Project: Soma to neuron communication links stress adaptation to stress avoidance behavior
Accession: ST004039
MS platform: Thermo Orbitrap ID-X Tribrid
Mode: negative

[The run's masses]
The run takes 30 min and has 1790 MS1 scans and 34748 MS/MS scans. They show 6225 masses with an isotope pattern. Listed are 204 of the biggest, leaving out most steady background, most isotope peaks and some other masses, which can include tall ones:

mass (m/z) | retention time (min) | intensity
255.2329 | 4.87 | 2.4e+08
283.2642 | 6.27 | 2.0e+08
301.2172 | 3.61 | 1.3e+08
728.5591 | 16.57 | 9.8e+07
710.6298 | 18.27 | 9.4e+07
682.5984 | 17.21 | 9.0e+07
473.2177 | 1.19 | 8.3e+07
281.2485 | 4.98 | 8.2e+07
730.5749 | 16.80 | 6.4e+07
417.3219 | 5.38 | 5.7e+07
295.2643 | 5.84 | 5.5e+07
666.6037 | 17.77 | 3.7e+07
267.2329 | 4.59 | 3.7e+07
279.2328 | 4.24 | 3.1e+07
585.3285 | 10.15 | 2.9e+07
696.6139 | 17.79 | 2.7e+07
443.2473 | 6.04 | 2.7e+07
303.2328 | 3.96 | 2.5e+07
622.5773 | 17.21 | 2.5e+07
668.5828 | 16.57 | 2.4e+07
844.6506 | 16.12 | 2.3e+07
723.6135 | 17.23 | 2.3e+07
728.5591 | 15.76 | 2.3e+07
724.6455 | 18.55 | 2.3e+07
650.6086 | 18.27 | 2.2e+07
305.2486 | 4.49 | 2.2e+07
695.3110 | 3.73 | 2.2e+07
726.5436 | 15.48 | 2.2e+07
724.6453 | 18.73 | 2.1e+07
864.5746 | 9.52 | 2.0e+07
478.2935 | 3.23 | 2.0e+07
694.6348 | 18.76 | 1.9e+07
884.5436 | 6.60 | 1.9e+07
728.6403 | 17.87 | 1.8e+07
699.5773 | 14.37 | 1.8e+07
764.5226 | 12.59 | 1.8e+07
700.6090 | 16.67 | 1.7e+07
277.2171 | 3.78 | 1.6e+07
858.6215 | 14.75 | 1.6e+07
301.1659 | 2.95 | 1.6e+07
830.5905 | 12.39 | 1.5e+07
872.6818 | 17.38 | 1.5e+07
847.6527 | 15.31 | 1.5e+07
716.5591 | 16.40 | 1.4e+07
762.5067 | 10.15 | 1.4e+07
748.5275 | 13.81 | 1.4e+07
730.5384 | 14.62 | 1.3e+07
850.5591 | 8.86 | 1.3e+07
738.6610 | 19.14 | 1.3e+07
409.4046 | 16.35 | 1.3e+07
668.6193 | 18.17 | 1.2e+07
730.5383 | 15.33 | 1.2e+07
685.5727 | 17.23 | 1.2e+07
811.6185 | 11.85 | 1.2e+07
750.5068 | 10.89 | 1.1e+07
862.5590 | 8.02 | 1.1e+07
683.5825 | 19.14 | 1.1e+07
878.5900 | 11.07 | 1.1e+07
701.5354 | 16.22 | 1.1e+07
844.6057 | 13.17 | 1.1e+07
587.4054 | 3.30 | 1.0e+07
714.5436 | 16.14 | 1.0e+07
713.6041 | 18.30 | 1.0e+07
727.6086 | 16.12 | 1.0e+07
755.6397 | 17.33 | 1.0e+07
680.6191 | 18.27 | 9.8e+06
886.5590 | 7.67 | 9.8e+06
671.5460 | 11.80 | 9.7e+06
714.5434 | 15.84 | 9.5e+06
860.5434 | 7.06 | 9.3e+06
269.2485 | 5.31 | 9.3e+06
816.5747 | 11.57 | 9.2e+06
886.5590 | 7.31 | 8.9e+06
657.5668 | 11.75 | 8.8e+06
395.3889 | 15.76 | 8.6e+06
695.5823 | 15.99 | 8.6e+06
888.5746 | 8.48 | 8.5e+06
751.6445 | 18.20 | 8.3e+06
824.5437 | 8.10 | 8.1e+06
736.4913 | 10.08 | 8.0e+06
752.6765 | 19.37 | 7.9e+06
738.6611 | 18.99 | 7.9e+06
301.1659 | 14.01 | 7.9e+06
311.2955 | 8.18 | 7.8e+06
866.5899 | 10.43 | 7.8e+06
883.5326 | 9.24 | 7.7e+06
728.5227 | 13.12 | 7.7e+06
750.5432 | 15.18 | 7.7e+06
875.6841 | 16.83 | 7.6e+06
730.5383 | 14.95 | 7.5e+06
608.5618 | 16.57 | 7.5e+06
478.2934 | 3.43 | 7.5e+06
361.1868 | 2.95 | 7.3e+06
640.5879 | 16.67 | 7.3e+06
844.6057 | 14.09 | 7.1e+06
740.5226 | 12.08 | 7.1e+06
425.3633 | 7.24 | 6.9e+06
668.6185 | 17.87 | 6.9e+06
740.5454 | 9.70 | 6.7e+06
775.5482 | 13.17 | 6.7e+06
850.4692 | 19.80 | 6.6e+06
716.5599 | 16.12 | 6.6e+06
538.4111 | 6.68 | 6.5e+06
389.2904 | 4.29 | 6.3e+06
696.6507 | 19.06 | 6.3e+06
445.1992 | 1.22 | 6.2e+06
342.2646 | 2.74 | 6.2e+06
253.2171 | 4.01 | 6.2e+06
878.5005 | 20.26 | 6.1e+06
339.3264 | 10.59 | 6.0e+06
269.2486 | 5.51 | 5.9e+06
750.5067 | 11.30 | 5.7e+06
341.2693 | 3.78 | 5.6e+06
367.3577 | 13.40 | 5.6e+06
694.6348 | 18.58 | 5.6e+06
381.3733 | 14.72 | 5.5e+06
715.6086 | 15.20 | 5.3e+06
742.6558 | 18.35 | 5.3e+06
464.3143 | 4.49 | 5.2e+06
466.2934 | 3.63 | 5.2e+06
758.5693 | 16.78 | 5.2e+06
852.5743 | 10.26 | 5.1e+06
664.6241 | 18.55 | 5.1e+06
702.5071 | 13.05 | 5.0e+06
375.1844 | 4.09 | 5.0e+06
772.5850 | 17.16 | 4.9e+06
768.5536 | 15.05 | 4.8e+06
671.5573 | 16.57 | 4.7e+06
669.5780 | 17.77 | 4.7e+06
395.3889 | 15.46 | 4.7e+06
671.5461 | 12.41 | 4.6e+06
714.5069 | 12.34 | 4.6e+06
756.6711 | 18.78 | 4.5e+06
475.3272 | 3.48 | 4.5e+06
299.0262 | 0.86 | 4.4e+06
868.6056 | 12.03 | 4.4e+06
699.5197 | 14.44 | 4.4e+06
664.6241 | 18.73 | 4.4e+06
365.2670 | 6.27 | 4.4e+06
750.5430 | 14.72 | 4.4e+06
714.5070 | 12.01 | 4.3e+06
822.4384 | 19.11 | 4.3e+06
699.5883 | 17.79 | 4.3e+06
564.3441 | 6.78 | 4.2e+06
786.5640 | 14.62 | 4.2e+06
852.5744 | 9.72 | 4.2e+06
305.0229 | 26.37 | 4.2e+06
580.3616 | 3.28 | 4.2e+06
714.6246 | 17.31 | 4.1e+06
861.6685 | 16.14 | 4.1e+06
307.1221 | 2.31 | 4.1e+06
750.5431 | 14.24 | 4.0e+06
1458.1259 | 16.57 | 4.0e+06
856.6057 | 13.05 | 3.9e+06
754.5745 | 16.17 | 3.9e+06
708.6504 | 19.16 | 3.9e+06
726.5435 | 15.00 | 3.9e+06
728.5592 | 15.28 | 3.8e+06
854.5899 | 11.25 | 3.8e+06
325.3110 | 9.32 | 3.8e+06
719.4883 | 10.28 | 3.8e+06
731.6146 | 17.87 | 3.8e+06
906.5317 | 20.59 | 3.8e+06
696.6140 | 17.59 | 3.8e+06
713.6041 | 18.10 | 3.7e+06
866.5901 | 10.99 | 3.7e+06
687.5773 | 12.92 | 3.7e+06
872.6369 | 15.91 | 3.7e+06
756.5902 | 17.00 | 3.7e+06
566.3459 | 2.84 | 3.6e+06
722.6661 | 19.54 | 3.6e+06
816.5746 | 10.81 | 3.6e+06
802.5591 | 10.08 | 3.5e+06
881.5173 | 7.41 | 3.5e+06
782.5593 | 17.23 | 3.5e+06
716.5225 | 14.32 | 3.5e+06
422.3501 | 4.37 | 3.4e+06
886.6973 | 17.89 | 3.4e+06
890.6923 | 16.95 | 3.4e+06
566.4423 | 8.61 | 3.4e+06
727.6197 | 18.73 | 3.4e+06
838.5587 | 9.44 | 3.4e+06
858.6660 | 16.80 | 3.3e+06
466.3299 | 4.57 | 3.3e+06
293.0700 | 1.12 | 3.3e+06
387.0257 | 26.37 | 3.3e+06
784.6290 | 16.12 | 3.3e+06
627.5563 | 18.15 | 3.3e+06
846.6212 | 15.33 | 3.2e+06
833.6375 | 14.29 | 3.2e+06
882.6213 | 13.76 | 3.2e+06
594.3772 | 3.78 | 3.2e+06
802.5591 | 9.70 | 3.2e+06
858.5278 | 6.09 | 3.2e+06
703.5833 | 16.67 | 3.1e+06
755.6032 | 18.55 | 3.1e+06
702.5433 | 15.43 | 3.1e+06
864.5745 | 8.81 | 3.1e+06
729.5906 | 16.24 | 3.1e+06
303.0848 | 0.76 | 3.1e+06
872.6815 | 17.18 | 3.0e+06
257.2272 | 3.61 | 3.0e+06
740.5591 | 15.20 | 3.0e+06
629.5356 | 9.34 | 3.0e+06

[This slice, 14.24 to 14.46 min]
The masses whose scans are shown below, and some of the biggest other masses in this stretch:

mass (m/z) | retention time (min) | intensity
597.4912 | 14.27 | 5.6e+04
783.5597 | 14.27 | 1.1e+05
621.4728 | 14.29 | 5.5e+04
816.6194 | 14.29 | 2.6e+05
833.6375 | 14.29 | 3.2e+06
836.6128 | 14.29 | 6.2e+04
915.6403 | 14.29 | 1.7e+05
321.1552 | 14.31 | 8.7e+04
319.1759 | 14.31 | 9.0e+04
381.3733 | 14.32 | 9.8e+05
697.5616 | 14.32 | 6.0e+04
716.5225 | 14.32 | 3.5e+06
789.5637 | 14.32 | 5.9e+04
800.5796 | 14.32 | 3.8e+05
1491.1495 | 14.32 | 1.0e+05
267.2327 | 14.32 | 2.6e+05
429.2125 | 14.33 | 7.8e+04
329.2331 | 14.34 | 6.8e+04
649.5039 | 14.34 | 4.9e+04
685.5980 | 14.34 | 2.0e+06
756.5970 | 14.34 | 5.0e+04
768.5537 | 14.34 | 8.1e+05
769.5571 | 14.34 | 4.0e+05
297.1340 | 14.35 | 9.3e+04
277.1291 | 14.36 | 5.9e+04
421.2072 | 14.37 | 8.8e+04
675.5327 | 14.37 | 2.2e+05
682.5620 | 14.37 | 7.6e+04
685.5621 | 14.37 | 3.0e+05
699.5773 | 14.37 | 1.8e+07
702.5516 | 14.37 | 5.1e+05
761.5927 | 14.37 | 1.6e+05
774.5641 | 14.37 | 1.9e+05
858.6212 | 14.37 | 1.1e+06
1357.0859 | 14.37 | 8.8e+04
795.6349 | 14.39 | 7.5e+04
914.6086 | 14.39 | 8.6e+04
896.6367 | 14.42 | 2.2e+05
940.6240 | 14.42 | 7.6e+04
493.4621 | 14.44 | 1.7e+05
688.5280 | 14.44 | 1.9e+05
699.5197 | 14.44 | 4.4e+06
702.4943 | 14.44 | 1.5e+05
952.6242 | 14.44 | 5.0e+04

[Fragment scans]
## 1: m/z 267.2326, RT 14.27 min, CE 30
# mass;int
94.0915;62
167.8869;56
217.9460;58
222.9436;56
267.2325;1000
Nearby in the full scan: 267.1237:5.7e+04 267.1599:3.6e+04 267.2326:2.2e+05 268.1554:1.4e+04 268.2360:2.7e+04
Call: The ion is C17H31O2-. Possibly formed in the source.

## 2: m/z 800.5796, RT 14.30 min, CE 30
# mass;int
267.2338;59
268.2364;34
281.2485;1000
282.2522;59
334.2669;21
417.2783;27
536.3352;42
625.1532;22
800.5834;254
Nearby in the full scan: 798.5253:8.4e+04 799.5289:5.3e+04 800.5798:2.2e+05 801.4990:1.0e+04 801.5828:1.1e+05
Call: Likely formula C44H84NO9P ([M-H]-, ion C44H83NO9P-). Class: Glycerophospholipids.
Peak assignments: 800.5834 C44H83NO9P- (precursor); 536.3352 C26H51NO8P-; 281.2485 C18H33O2-; 267.2338 C17H31O2-

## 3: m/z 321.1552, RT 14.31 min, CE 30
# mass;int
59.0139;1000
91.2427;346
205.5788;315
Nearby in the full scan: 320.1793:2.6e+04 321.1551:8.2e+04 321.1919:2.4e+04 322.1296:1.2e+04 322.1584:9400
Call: The ion is C14H25O8-. This scan alone may not settle the call.
Peak assignments: 59.0139 C2H3O2-

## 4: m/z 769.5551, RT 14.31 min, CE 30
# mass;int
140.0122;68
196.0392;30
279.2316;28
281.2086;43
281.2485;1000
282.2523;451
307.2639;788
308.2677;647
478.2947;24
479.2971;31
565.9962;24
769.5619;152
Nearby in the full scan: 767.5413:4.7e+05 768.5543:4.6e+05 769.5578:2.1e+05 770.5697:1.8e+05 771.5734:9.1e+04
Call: Likely the lipid PE 38:3 (C43H80NO8P, [M-H]-). The selected precursor is its M+1 isotope peak.

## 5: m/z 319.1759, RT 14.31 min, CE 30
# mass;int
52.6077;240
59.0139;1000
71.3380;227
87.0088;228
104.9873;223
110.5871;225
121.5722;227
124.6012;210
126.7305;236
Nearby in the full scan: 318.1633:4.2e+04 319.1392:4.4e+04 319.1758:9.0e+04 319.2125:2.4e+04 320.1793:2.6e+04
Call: Ion formula probably C15H27O7-. Some main peaks are unassigned, so the spectrum may be mixed.

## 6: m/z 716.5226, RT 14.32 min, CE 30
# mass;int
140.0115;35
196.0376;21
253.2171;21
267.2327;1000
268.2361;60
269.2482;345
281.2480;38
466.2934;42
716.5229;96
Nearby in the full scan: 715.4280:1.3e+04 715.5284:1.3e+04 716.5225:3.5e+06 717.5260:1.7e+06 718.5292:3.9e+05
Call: phosphatidylethanolamine; PE 17:0_17:1; C39H76NO8P; [M-H]-. Chain lengths come from the fragments; sn-positions and double-bond positions are open.
Peak assignments: 716.5229 C39H75NO8P- (precursor); 466.2934 C22H45NO7P-; 269.2482 C17H33O2-; 267.2327 C17H31O2-

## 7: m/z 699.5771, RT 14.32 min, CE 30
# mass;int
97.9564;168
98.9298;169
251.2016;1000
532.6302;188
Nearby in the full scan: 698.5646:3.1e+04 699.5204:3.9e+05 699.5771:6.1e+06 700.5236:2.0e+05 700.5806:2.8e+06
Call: Ion formula probably C41H79O8-. This ion alone may not settle the call.
Peak assignments: 251.2016 C16H27O2-

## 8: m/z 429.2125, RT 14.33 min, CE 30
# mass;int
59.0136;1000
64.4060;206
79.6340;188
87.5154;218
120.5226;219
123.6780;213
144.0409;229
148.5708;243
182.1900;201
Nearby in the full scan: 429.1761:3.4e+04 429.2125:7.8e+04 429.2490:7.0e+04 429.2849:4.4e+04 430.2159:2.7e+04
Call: Ion formula probably C21H33O9-. This scan alone may not settle the call. Some main peaks are unassigned, so the spectrum may be mixed. The spectrum may be mixed.

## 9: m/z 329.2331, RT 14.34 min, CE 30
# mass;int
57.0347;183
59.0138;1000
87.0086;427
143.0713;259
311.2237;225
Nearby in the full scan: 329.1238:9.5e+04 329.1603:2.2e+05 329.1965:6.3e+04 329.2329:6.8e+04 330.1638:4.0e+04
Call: The ion is C18H33O5-.
Peak assignments: 143.0713 C7H11O3-; 87.0086 C3H3O3-; 59.0138 C2H3O2-; 57.0347 C3H5O-

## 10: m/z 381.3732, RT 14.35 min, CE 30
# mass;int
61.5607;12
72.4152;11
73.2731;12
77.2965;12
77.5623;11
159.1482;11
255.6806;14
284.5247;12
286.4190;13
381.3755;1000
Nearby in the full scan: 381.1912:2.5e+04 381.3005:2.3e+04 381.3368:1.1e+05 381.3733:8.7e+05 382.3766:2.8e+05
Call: Ion formula probably C25H49O2-. This scan alone may not settle the call.

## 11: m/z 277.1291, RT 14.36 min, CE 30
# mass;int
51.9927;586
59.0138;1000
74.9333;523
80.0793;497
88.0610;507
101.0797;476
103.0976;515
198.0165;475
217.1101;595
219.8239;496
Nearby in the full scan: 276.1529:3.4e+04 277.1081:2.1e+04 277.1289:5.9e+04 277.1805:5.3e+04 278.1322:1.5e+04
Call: The ion is C12H21O7-. This scan alone may not settle the call. Some main peaks are unassigned, so the spectrum may be mixed. The spectrum may be mixed.

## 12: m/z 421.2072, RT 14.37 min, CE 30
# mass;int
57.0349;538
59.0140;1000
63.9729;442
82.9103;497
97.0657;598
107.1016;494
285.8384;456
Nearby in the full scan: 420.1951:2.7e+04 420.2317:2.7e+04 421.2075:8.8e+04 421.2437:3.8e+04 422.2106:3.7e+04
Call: Ion formula probably C19H33O10-. This scan alone may not settle the call.
Peak assignments: 97.0657 C6H9O-; 59.0140 C2H3O2-; 57.0349 C3H5O-

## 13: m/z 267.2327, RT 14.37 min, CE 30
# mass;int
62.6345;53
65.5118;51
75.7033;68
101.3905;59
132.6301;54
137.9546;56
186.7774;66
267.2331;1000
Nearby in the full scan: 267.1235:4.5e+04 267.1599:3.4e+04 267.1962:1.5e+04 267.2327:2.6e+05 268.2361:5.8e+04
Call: The ion is C17H31O2-. Possibly formed in the source.

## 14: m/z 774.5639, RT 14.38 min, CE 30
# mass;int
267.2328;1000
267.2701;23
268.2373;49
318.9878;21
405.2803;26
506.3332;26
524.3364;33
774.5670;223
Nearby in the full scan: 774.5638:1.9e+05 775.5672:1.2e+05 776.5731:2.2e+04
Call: Ion formula probably C42H81NO9P-.
Peak assignments: 774.5670 C42H81NO9P- (precursor); 267.2328 C17H31O2-

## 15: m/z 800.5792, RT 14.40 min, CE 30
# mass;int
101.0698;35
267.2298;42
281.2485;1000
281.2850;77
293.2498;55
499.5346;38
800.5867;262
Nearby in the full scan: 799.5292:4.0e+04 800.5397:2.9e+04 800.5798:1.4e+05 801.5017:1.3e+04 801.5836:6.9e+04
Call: A weak lead: PE O-38:3, C43H82NO7P, [M+HCOO]-.
Peak assignments: 800.5867 C44H83NO9P- (precursor); 281.2850 C19H37O-; 281.2485 C18H33O2-

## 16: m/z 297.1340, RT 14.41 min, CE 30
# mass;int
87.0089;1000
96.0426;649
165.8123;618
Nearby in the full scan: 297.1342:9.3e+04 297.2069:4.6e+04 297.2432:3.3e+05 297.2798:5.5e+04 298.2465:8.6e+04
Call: Ion formula probably C15H21O6-. This scan alone may not settle the call. The spectrum may be mixed.

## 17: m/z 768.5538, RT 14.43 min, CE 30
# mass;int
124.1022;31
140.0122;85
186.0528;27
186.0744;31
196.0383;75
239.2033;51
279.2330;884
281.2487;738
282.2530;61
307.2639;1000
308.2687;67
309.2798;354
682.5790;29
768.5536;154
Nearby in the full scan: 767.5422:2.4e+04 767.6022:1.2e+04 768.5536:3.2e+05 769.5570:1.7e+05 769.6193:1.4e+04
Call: Lipid: PE 38:3 (C43H80NO8P, [M-H]-). Only the total of carbons and double bonds is known.
Peak assignments: 768.5536 C43H79NO8P- (precursor); 309.2798 C20H37O2-; 307.2639 C20H35O2-; 281.2487 C18H33O2-; 279.2330 C18H31O2-; 196.0383 C5H11NO5P-; 140.0122 C2H7NO4P-

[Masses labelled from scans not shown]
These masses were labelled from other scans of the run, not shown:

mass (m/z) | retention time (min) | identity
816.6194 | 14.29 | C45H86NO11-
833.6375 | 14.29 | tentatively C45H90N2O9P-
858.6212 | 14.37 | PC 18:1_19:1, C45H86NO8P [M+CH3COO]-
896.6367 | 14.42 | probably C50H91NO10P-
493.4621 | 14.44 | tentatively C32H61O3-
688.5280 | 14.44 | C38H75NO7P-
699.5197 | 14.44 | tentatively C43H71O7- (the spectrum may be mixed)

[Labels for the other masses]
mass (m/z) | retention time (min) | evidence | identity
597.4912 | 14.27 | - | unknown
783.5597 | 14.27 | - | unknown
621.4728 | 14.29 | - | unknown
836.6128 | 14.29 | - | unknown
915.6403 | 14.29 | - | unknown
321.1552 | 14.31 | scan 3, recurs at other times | probably C14H25O8- (perhaps background, or a peak's tail)
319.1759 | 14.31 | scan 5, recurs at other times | tentatively C15H27O7- (the spectrum may be mixed) (perhaps background, or a peak's tail)
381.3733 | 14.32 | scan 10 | tentatively C25H49O2-
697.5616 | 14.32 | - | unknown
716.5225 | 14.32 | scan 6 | PE 17:0_17:1, C39H76NO8P [M-H]-
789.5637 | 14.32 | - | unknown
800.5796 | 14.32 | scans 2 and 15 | tentatively PE O-38:3, C43H82NO7P [M+HCOO]-
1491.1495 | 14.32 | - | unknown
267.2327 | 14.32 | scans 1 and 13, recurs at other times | probably C17H31O2- (perhaps background, or a peak's tail)
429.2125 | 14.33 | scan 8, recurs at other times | tentatively C21H33O9- (the spectrum may be mixed) (perhaps background, or a peak's tail)
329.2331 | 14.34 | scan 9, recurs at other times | C18H33O5- (perhaps background, or a peak's tail)
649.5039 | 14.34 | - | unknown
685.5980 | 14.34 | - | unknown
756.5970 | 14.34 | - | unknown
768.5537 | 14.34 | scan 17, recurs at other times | PE 38:3, C43H80NO8P [M-H]- (perhaps background, or a peak's tail)
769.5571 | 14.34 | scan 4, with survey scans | probably an isotope peak of 768.5537
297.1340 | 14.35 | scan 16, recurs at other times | tentatively C15H21O6- (the spectrum may be mixed) (perhaps background, or a peak's tail)
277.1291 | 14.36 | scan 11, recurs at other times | probably C12H21O7- (the spectrum may be mixed) (perhaps background, or a peak's tail)
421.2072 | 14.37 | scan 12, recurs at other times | tentatively C19H33O10- (perhaps background, or a peak's tail)
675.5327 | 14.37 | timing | probably [M+Cl]- of the molecule that gives 699.5773 (tentatively C39H76O6)
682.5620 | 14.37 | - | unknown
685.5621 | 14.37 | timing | probably [M+HCOO]- of the molecule that gives 699.5773 (tentatively C39H76O6)
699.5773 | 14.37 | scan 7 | tentatively C41H79O8-, which with 685.5621, 675.5327 and 702.5516 fits [M+CH3COO]- of C39H76O6
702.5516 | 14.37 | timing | probably [M+NO3]- of the molecule that gives 699.5773 (tentatively C39H76O6)
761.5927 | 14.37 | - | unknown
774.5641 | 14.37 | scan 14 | tentatively C42H81NO9P-
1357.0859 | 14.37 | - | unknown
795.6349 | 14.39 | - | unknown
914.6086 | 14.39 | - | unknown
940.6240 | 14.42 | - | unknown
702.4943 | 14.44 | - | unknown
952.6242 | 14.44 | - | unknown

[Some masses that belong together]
- At 14.37 min, 4 masses probably come from one molecule, C39H76O6: 699.5773 [M+CH3COO]-, 685.5621 [M+HCOO]-, 675.5327 [M+Cl]- and 702.5516 [M+NO3]-.